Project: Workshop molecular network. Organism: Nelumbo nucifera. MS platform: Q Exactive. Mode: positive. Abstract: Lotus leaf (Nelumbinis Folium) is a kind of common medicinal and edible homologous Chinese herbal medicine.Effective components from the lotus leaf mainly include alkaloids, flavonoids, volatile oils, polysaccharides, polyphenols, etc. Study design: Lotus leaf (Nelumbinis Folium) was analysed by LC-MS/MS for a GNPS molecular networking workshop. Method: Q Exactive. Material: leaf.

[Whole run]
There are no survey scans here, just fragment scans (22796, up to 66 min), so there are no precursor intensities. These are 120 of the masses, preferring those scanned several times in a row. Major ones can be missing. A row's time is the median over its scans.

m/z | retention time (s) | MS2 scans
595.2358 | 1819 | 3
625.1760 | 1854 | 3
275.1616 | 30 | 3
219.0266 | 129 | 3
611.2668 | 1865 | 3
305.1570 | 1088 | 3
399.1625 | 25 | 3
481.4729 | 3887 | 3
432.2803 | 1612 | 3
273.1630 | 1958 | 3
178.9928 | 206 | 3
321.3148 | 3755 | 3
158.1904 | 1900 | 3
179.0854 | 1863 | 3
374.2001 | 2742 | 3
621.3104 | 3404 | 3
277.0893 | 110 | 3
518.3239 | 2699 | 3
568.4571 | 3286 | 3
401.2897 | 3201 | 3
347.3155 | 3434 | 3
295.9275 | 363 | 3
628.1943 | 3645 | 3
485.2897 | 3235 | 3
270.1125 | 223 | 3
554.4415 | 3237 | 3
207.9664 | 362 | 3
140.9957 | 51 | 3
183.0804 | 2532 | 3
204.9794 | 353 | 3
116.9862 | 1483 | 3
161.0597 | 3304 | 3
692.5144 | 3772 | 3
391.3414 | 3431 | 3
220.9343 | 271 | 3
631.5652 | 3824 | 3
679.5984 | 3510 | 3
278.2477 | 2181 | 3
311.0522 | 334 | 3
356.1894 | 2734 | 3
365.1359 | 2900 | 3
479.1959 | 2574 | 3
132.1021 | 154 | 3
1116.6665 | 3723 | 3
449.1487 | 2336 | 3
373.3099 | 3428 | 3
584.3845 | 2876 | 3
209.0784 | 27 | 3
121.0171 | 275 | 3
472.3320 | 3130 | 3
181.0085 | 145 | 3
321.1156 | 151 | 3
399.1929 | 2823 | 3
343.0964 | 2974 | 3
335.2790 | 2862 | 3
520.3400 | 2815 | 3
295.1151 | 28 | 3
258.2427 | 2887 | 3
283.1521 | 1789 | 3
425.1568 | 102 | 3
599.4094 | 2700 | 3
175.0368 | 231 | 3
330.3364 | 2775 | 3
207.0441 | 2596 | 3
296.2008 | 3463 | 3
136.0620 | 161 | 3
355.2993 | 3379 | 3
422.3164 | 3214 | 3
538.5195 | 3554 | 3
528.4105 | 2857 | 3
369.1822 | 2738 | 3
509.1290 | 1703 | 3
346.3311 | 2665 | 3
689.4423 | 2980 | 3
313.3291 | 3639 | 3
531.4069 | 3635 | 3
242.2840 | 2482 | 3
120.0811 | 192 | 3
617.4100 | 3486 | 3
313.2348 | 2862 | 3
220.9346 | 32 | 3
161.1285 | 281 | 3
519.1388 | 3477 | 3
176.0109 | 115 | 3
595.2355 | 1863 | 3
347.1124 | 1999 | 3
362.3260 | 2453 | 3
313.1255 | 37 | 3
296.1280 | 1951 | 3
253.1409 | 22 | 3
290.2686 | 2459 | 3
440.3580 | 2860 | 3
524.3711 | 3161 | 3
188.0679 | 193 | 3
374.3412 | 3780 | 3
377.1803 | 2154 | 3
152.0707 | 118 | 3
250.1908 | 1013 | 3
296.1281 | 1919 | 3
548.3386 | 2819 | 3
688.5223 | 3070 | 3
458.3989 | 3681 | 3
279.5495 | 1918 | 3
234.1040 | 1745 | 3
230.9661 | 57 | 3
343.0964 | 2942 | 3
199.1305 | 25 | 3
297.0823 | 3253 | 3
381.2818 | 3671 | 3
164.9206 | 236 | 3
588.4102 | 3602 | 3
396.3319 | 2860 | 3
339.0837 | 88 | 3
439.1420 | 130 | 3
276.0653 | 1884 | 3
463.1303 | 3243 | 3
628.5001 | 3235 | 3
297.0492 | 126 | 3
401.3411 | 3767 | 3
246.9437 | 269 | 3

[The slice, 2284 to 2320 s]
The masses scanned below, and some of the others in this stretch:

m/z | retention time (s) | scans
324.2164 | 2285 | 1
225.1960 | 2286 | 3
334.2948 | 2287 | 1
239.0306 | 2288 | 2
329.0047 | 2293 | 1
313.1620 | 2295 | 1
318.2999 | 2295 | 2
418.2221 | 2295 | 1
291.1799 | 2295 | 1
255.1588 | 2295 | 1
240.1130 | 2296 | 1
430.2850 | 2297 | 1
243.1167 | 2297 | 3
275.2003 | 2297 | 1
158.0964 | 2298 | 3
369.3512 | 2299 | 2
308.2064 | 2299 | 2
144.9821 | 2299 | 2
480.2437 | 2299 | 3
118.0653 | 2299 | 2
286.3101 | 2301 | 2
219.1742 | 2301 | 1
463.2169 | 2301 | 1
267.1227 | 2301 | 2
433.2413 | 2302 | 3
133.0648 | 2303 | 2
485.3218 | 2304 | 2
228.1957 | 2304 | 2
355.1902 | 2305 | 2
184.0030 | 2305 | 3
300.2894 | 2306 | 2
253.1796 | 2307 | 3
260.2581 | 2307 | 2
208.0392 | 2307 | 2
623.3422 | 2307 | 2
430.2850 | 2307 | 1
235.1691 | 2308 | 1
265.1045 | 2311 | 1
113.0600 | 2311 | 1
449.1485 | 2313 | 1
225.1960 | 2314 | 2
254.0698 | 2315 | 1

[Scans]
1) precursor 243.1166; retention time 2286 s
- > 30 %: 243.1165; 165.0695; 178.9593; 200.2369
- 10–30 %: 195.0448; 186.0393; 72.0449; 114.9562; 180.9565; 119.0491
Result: Ion formula probably C19H15+. The call may need more than this one scan. Much of the strong signal is not assigned to this ion.

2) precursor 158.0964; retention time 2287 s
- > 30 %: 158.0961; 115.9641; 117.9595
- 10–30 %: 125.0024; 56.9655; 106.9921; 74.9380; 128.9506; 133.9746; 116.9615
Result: Unassigned.

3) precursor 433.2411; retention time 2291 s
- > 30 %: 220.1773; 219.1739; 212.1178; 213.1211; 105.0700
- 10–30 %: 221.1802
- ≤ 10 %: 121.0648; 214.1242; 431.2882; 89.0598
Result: Low-mass fragments fit 121.0648 C8H9O+, 105.0700 C8H9+.

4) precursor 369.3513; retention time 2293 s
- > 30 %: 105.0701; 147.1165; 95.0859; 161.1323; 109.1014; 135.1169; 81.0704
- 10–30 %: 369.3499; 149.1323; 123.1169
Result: The ion is C27H45+. Confidence 1.00.
Peaks: 81.0704 = C6H9+; 95.0859 = C7H11+; 105.0701 = C8H9+; 109.1014 = C8H13+; 123.1169 = C9H15+; 135.1169 = C10H15+; 147.1165 = C11H15+; 149.1323 = C11H17+; 161.1323 = C12H17+; 369.3499 = precursor

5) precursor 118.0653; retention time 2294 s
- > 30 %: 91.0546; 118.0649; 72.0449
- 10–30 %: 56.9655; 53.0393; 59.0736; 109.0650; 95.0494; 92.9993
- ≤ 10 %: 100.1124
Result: The ion is C8H8N+. Confidence 0.94.
Peaks: 53.0393 = C4H5+; 91.0546 = C7H7+; 118.0649 = precursor

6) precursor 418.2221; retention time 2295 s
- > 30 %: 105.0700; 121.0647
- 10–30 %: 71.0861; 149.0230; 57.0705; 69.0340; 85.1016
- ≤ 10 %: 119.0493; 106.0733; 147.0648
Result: Ion formula probably C23H32NO6+. Confidence 0.67.
Peaks: 57.0705 = C4H9+; 69.0340 = C4H5O+; 71.0861 = C5H11+; 85.1016 = C6H13+; 105.0700 = C8H9+; 119.0493 = C8H7O+; 121.0647 = C8H9O+; 147.0648 = C6H11O4+; 149.0230 = C8H5O3+

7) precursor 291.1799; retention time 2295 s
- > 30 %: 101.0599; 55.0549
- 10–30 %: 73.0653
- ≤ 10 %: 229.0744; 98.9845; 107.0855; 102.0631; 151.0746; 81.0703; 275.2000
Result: Ion formula probably C14H27O6+. Confidence 0.84.
Peaks: 55.0549 = C4H7+; 73.0653 = C4H9O+; 81.0703 = C6H9+; 101.0599 = C5H9O2+; 107.0855 = C8H11+; 151.0746 = C9H11O2+

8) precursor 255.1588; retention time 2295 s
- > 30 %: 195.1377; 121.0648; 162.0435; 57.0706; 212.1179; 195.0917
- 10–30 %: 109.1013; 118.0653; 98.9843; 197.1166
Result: Ion C14H23O4+, likely [M+H]+ of C14H22O4; structure open. Confidence 0.78.
Peaks: 57.0706 = C4H9+; 109.1013 = C8H13+; 121.0648 = C8H9O+; 195.1377 = C12H19O2+; 197.1166 = C11H17O3+

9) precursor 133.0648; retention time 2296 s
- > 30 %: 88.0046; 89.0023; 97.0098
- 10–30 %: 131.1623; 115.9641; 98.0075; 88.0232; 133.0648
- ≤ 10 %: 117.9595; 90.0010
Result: Ion formula probably C9H9O+. The call may need more than this one scan. Much of the strong signal is not assigned to this ion.

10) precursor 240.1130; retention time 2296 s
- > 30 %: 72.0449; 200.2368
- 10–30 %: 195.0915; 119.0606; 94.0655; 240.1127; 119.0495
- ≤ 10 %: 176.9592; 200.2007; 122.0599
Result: Ion C14H14N3O+, likely [M+H]+ of C14H13N3O; structure open. Confidence 0.89.
Peaks: 72.0449 = C3H6NO+; 94.0655 = C6H8N+; 119.0495 = C8H7O+; 119.0606 = C7H7N2+; 122.0599 = C7H8NO+; 195.0915 = C13H11N2+; 240.1127 = precursor

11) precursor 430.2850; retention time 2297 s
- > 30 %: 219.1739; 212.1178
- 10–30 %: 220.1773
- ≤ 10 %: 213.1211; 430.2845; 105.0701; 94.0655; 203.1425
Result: Ion formula probably C28H36N3O+. Confidence 0.63.
Peaks: 212.1178 = C13H14N3+; 219.1739 = C15H23O+; 430.2845 = precursor
Structure candidates for C28H35N3O [M+H]+, most likely first: CC(C)(C)c1cc(CNC(=Nc2ccccc2)Nc2ccccc2)cc(C(C)(C)C)c1O (in silico) 0.13; not listed 0.87

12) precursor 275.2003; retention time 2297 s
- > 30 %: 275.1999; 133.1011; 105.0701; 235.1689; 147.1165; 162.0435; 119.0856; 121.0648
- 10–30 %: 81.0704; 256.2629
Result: The ion is C18H27O2+. Confidence 1.00.
Peaks: 81.0704 = C6H9+; 105.0701 = C8H9+; 119.0856 = C9H11+; 121.0648 = C8H9O+; 133.1011 = C10H13+; 147.1165 = C11H15+; 235.1689 = C15H23O2+; 275.1999 = precursor

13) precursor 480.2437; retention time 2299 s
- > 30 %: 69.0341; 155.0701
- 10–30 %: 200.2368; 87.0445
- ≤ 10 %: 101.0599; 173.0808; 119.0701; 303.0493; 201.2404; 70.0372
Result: Ion C21H38NO11+, likely [M+NH4]+ of C21H34O11; structure open. Confidence 0.97. Likely class: Carboxylic acids and derivatives.
Peaks: 69.0341 = C4H5O+; 87.0445 = C4H7O2+; 101.0599 = C5H9O2+; 119.0701 = C5H11O3+; 155.0701 = C8H11O3+; 173.0808 = C8H13O4+; 200.2368 = C13H30N+
Structure candidates for C21H34O11 [M+NH4]+, most likely first: COC(=O)CC(C)OC(=O)CC(C)OC(=O)CC(C)OC(=O)CC(C)OC(=O)CC(C)O (in silico) 0.20; not listed 0.80

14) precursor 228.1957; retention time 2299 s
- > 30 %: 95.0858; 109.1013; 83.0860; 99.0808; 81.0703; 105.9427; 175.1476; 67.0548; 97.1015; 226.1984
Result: The ion is C13H26NO2+. Confidence 1.00.
Peaks: 67.0548 = C5H7+; 81.0703 = C6H9+; 83.0860 = C6H11+; 95.0858 = C7H11+; 97.1015 = C7H13+; 99.0808 = C6H11O+; 109.1013 = C8H13+; 175.1476 = C13H19+

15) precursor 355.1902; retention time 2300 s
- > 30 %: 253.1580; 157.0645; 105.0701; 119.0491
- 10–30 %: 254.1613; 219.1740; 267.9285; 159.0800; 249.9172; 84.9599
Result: Ion C22H27O4+, likely [M+H]+ of C22H26O4; structure open. Confidence 0.92. Likely class: Steroids and steroid derivatives.
Peaks: 105.0701 = C8H9+; 119.0491 = C8H7O+; 157.0645 = C11H9O+; 159.0800 = C11H11O+; 219.1740 = C15H23O+; 253.1580 = C18H21O+
Structure candidates for C22H26O4 [M+H]+, most likely first: CC(=O)Oc1ccc2c(c1)CCC1C2=CCC2(C)C(OC(C)=O)CCC12 0.21; not listed 0.79

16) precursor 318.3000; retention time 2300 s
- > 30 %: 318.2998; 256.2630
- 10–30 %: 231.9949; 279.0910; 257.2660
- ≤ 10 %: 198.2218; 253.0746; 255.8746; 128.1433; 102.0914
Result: The ion is C18H40NO3+. Confidence 0.95.
Peaks: 102.0914 = C5H12NO+; 128.1433 = C8H18N+; 198.2218 = C13H28N+; 256.2630 = C16H34NO+; 318.2998 = precursor

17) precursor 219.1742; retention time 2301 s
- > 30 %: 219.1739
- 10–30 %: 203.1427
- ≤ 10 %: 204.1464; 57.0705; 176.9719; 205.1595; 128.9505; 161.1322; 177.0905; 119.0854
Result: The ion is C15H23O+. Confidence 1.00.
Peaks: 57.0705 = C4H9+; 119.0854 = C9H11+; 161.1322 = C12H17+; 203.1427 = C14H19O+; 205.1595 = C14H21O+; 219.1739 = precursor
Structure candidates for C15H24O2 [M+H-H2O]+, most likely first: 3,5-Di-tert-butyl-4-hydroxybenzyl alcohol, CC(C)(C)c1cc(CO)cc(C(C)(C)C)c1O 0.29; 2,6-di-tert-butyl-4-methoxyphenol, COc1cc(C(C)(C)C)c(O)c(C(C)(C)C)c1 0.05; not listed 0.66

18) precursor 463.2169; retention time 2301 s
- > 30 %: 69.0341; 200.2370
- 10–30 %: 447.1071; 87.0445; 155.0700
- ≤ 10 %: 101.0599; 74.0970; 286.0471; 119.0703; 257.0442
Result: The ion is C21H35O11+. Another ion of the same compound would help confirm this. Confidence 0.96.
Peaks: 69.0341 = C4H5O+; 87.0445 = C4H7O2+; 101.0599 = C5H9O2+; 119.0703 = C5H11O3+; 155.0700 = C8H11O3+

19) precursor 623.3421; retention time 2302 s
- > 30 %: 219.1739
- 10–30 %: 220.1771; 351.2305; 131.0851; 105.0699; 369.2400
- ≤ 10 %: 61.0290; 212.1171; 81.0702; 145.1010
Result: Ion formula probably C33H51O11+. Confidence 0.77.
Peaks: 61.0290 = C2H5O2+; 81.0702 = C6H9+; 105.0699 = C8H9+; 131.0851 = C10H11+; 145.1010 = C11H13+; 219.1739 = C15H23O+

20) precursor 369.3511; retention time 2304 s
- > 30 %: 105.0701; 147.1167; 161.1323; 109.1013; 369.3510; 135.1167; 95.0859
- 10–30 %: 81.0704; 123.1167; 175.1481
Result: The ion is C27H45+. Confidence 1.00. Likely class: Steroids and steroid derivatives.
Peaks: 81.0704 = C6H9+; 95.0859 = C7H11+; 105.0701 = C8H9+; 109.1013 = C8H13+; 123.1167 = C9H15+; 135.1167 = C10H15+; 147.1167 = C11H15+; 161.1323 = C12H17+; 175.1481 = C13H19+; 369.3510 = precursor

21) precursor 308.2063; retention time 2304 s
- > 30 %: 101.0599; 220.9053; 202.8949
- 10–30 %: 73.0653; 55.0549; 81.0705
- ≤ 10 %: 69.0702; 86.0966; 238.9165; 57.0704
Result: Ion C14H30NO6+, likely [M+NH4]+ of C14H26O6; structure open. Confidence 0.79.
Peaks: 55.0549 = C4H7+; 57.0704 = C4H9+; 69.0702 = C5H9+; 73.0653 = C4H9O+; 81.0705 = C6H9+; 101.0599 = C5H9O2+

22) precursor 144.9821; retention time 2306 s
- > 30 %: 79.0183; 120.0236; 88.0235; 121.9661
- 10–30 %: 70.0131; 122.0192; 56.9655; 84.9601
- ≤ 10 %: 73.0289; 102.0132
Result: Losses from the precursor: C2H4O2 to 84.9601.

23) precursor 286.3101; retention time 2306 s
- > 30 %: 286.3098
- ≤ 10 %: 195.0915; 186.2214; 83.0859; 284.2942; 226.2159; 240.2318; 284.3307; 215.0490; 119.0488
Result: Low-mass fragments fit 83.0859 C6H11+.

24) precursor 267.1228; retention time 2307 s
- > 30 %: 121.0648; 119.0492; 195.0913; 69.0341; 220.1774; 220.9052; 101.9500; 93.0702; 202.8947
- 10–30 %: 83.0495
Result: Ion C14H19O5+, likely [M+H]+ of C14H18O5; structure open. Confidence 0.81.
Peaks: 69.0341 = C4H5O+; 83.0495 = C5H7O+; 93.0702 = C7H9+; 119.0492 = C8H7O+; 121.0648 = C8H9O+

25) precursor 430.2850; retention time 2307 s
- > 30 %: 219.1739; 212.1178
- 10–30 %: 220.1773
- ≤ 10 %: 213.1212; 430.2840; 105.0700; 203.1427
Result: Ion formula probably C28H36N3O+. Confidence 0.63.
Peaks: 212.1178 = C13H14N3+; 219.1739 = C15H23O+; 430.2840 = precursor
Structure candidates for C28H35N3O [M+H]+, most likely first: CC(C)(C)c1cc(CNC(=Nc2ccccc2)Nc2ccccc2)cc(C(C)(C)C)c1O (in silico) 0.13; not listed 0.87

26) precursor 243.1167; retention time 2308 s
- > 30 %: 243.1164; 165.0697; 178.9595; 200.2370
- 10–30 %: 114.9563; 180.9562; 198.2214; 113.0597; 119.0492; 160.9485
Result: Ion formula probably C19H15+. The call may need more than this one scan. Much of the strong signal is not assigned to this ion.

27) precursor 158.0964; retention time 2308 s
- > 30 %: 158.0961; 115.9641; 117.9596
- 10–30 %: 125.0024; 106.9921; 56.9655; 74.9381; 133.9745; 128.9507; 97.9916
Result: Not annotated.

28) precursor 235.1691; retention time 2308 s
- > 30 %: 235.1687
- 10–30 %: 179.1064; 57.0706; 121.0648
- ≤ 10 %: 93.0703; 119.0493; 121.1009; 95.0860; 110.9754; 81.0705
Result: The ion is C15H23O2+. Confidence 0.99.
Peaks: 57.0706 = C4H9+; 81.0705 = C6H9+; 93.0703 = C7H9+; 95.0860 = C7H11+; 119.0493 = C8H7O+; 121.0648 = C8H9O+; 121.1009 = C9H13+; 179.1064 = C11H15O2+; 235.1687 = precursor

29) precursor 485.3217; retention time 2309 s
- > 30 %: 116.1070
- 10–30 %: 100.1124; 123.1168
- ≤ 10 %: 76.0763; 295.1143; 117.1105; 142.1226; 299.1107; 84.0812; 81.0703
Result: Ion formula probably C25H45N2O7+. Confidence 0.76.
Peaks: 76.0763 = C3H10NO+; 81.0703 = C6H9+; 84.0812 = C5H10N+; 100.1124 = C6H14N+; 116.1070 = C6H14NO+; 123.1168 = C9H15+; 142.1226 = C8H16NO+

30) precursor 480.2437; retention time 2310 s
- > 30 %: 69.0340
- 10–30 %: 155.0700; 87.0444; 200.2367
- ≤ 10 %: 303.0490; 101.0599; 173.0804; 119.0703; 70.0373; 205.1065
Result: Ion C21H38NO11+, likely [M+NH4]+ of C21H34O11; structure open. Confidence 0.97. Likely class: Carboxylic acids and derivatives.
Peaks: 69.0340 = C4H5O+; 87.0444 = C4H7O2+; 101.0599 = C5H9O2+; 119.0703 = C5H11O3+; 155.0700 = C8H11O3+; 173.0804 = C8H13O4+; 200.2367 = C13H30N+
Structure candidates for C21H34O11 [M+NH4]+, most likely first: COC(=O)CC(C)OC(=O)CC(C)OC(=O)CC(C)OC(=O)CC(C)OC(=O)CC(C)O (in silico) 0.20; not listed 0.80

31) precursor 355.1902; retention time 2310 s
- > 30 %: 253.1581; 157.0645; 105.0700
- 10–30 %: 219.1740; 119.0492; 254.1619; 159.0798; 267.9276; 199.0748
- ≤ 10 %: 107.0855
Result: Ion C22H27O4+, likely [M+H]+ of C22H26O4; structure open. Confidence 0.94.
Peaks: 105.0700 = C8H9+; 107.0855 = C8H11+; 119.0492 = C8H7O+; 157.0645 = C11H9O+; 159.0798 = C11H11O+; 199.0748 = C13H11O2+; 219.1740 = C15H23O+; 253.1581 = C18H21O+
Structure candidates for C22H26O4 [M+H]+, most likely first: CC(=O)Oc1ccc2c(c1)CCC1C2=CCC2(C)C(OC(C)=O)CCC12 0.22; not listed 0.78

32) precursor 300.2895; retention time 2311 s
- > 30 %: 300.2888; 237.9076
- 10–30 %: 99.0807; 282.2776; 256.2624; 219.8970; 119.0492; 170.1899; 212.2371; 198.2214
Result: Ion C18H38NO2+, likely [M+H]+ of C18H37NO2; structure open.

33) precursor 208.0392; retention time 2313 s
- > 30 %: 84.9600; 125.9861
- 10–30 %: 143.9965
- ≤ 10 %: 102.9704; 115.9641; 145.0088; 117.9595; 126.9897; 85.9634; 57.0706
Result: Probably not a sample metabolite as such: calcium adduct ion, CaC7H10N3O2+. Confidence 0.80.

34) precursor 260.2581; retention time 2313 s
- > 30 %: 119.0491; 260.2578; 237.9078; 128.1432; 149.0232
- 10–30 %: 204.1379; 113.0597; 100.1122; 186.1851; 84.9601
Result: The ion is C15H34NO2+.

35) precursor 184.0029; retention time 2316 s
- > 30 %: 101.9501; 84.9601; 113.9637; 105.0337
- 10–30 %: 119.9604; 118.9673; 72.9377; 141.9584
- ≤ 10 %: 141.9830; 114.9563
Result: Likely inorganic or metal-containing ion. Confidence 0.80.

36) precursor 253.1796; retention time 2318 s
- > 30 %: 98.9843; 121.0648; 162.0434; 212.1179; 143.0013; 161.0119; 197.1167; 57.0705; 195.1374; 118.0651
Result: Ion C15H25O3+, likely [M+H]+ of C15H24O3; structure open. Much of the strong signal is not assigned to this ion.

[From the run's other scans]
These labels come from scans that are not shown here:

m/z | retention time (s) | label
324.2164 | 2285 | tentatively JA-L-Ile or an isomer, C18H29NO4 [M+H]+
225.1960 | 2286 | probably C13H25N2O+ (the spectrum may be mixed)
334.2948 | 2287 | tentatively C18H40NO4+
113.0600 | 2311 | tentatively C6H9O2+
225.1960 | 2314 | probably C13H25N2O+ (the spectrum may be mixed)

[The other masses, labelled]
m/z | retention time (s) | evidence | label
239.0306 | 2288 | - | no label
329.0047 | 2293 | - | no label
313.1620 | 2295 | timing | probably [M+Na]+ of the molecule that gives 308.2064 (C14H26O6)
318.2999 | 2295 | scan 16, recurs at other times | C18H40NO3+ (perhaps background, or a peak's tail)
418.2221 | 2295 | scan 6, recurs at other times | tentatively C23H32NO6+ (perhaps background, or a peak's tail)
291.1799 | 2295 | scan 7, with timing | probably [M+H]+ of the molecule that gives 308.2064 (C14H26O6)
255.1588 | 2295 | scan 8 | probably C14H22O4 [M+H]+
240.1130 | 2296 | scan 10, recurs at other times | probably C14H13N3O [M+H]+ (perhaps background, or a peak's tail)
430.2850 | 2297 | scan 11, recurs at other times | tentatively C28H36N3O+ (perhaps background, or a peak's tail)
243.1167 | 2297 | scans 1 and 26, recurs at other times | tentatively C19H15+ (the spectrum may be mixed) (perhaps background, or a peak's tail)
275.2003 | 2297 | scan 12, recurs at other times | C18H27O2+ (perhaps background, or a peak's tail)
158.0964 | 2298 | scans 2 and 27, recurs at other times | no label (perhaps background, or a peak's tail)
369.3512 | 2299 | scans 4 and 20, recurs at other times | C27H45+ (perhaps background, or a peak's tail)
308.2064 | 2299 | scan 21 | probably C14H26O6 [M+NH4]+
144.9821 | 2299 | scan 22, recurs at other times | no label (perhaps background, or a peak's tail)
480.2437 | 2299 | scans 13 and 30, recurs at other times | probably C21H34O11 [M+NH4]+ (perhaps background, or a peak's tail)
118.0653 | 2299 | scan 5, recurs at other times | C8H8N+ (perhaps background, or a peak's tail)
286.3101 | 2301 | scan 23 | no label
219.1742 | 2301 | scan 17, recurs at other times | C15H23O+ (perhaps background, or a peak's tail)
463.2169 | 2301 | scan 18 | probably C21H35O11+
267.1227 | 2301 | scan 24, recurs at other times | probably C14H18O5 [M+H]+ (perhaps background, or a peak's tail)
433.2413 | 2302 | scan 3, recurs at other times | no label (perhaps background, or a peak's tail)
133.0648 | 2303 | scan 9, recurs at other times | tentatively C9H9O+ (the spectrum may be mixed) (perhaps background, or a peak's tail)
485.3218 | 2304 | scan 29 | tentatively C25H45N2O7+
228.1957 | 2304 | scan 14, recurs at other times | C13H26NO2+ (perhaps background, or a peak's tail)
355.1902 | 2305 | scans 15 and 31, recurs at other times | probably C22H26O4 [M+H]+ (perhaps background, or a peak's tail)
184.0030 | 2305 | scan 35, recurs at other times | probably an inorganic or metal-containing ion (perhaps background, or a peak's tail)
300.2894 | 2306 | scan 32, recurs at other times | probably C18H37NO2 [M+H]+ (perhaps background, or a peak's tail)
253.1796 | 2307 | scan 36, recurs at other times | probably C15H24O3 [M+H]+ (the spectrum may be mixed) (perhaps background, or a peak's tail)
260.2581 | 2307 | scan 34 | probably C15H34NO2+
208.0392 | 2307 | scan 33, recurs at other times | probably a calcium adduct ion (perhaps background, or a peak's tail)
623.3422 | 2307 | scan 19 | tentatively C33H51O11+
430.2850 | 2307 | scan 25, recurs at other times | tentatively C28H36N3O+ (perhaps background, or a peak's tail)
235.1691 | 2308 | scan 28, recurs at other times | C15H23O2+ (perhaps background, or a peak's tail)
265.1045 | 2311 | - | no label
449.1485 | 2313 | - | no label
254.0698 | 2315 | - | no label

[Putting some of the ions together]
- At 2299 s, 3 masses probably come from one molecule, C14H26O6: 308.2064 [M+NH4]+, 291.1799 [M+H]+ and 313.1620 [M+Na]+.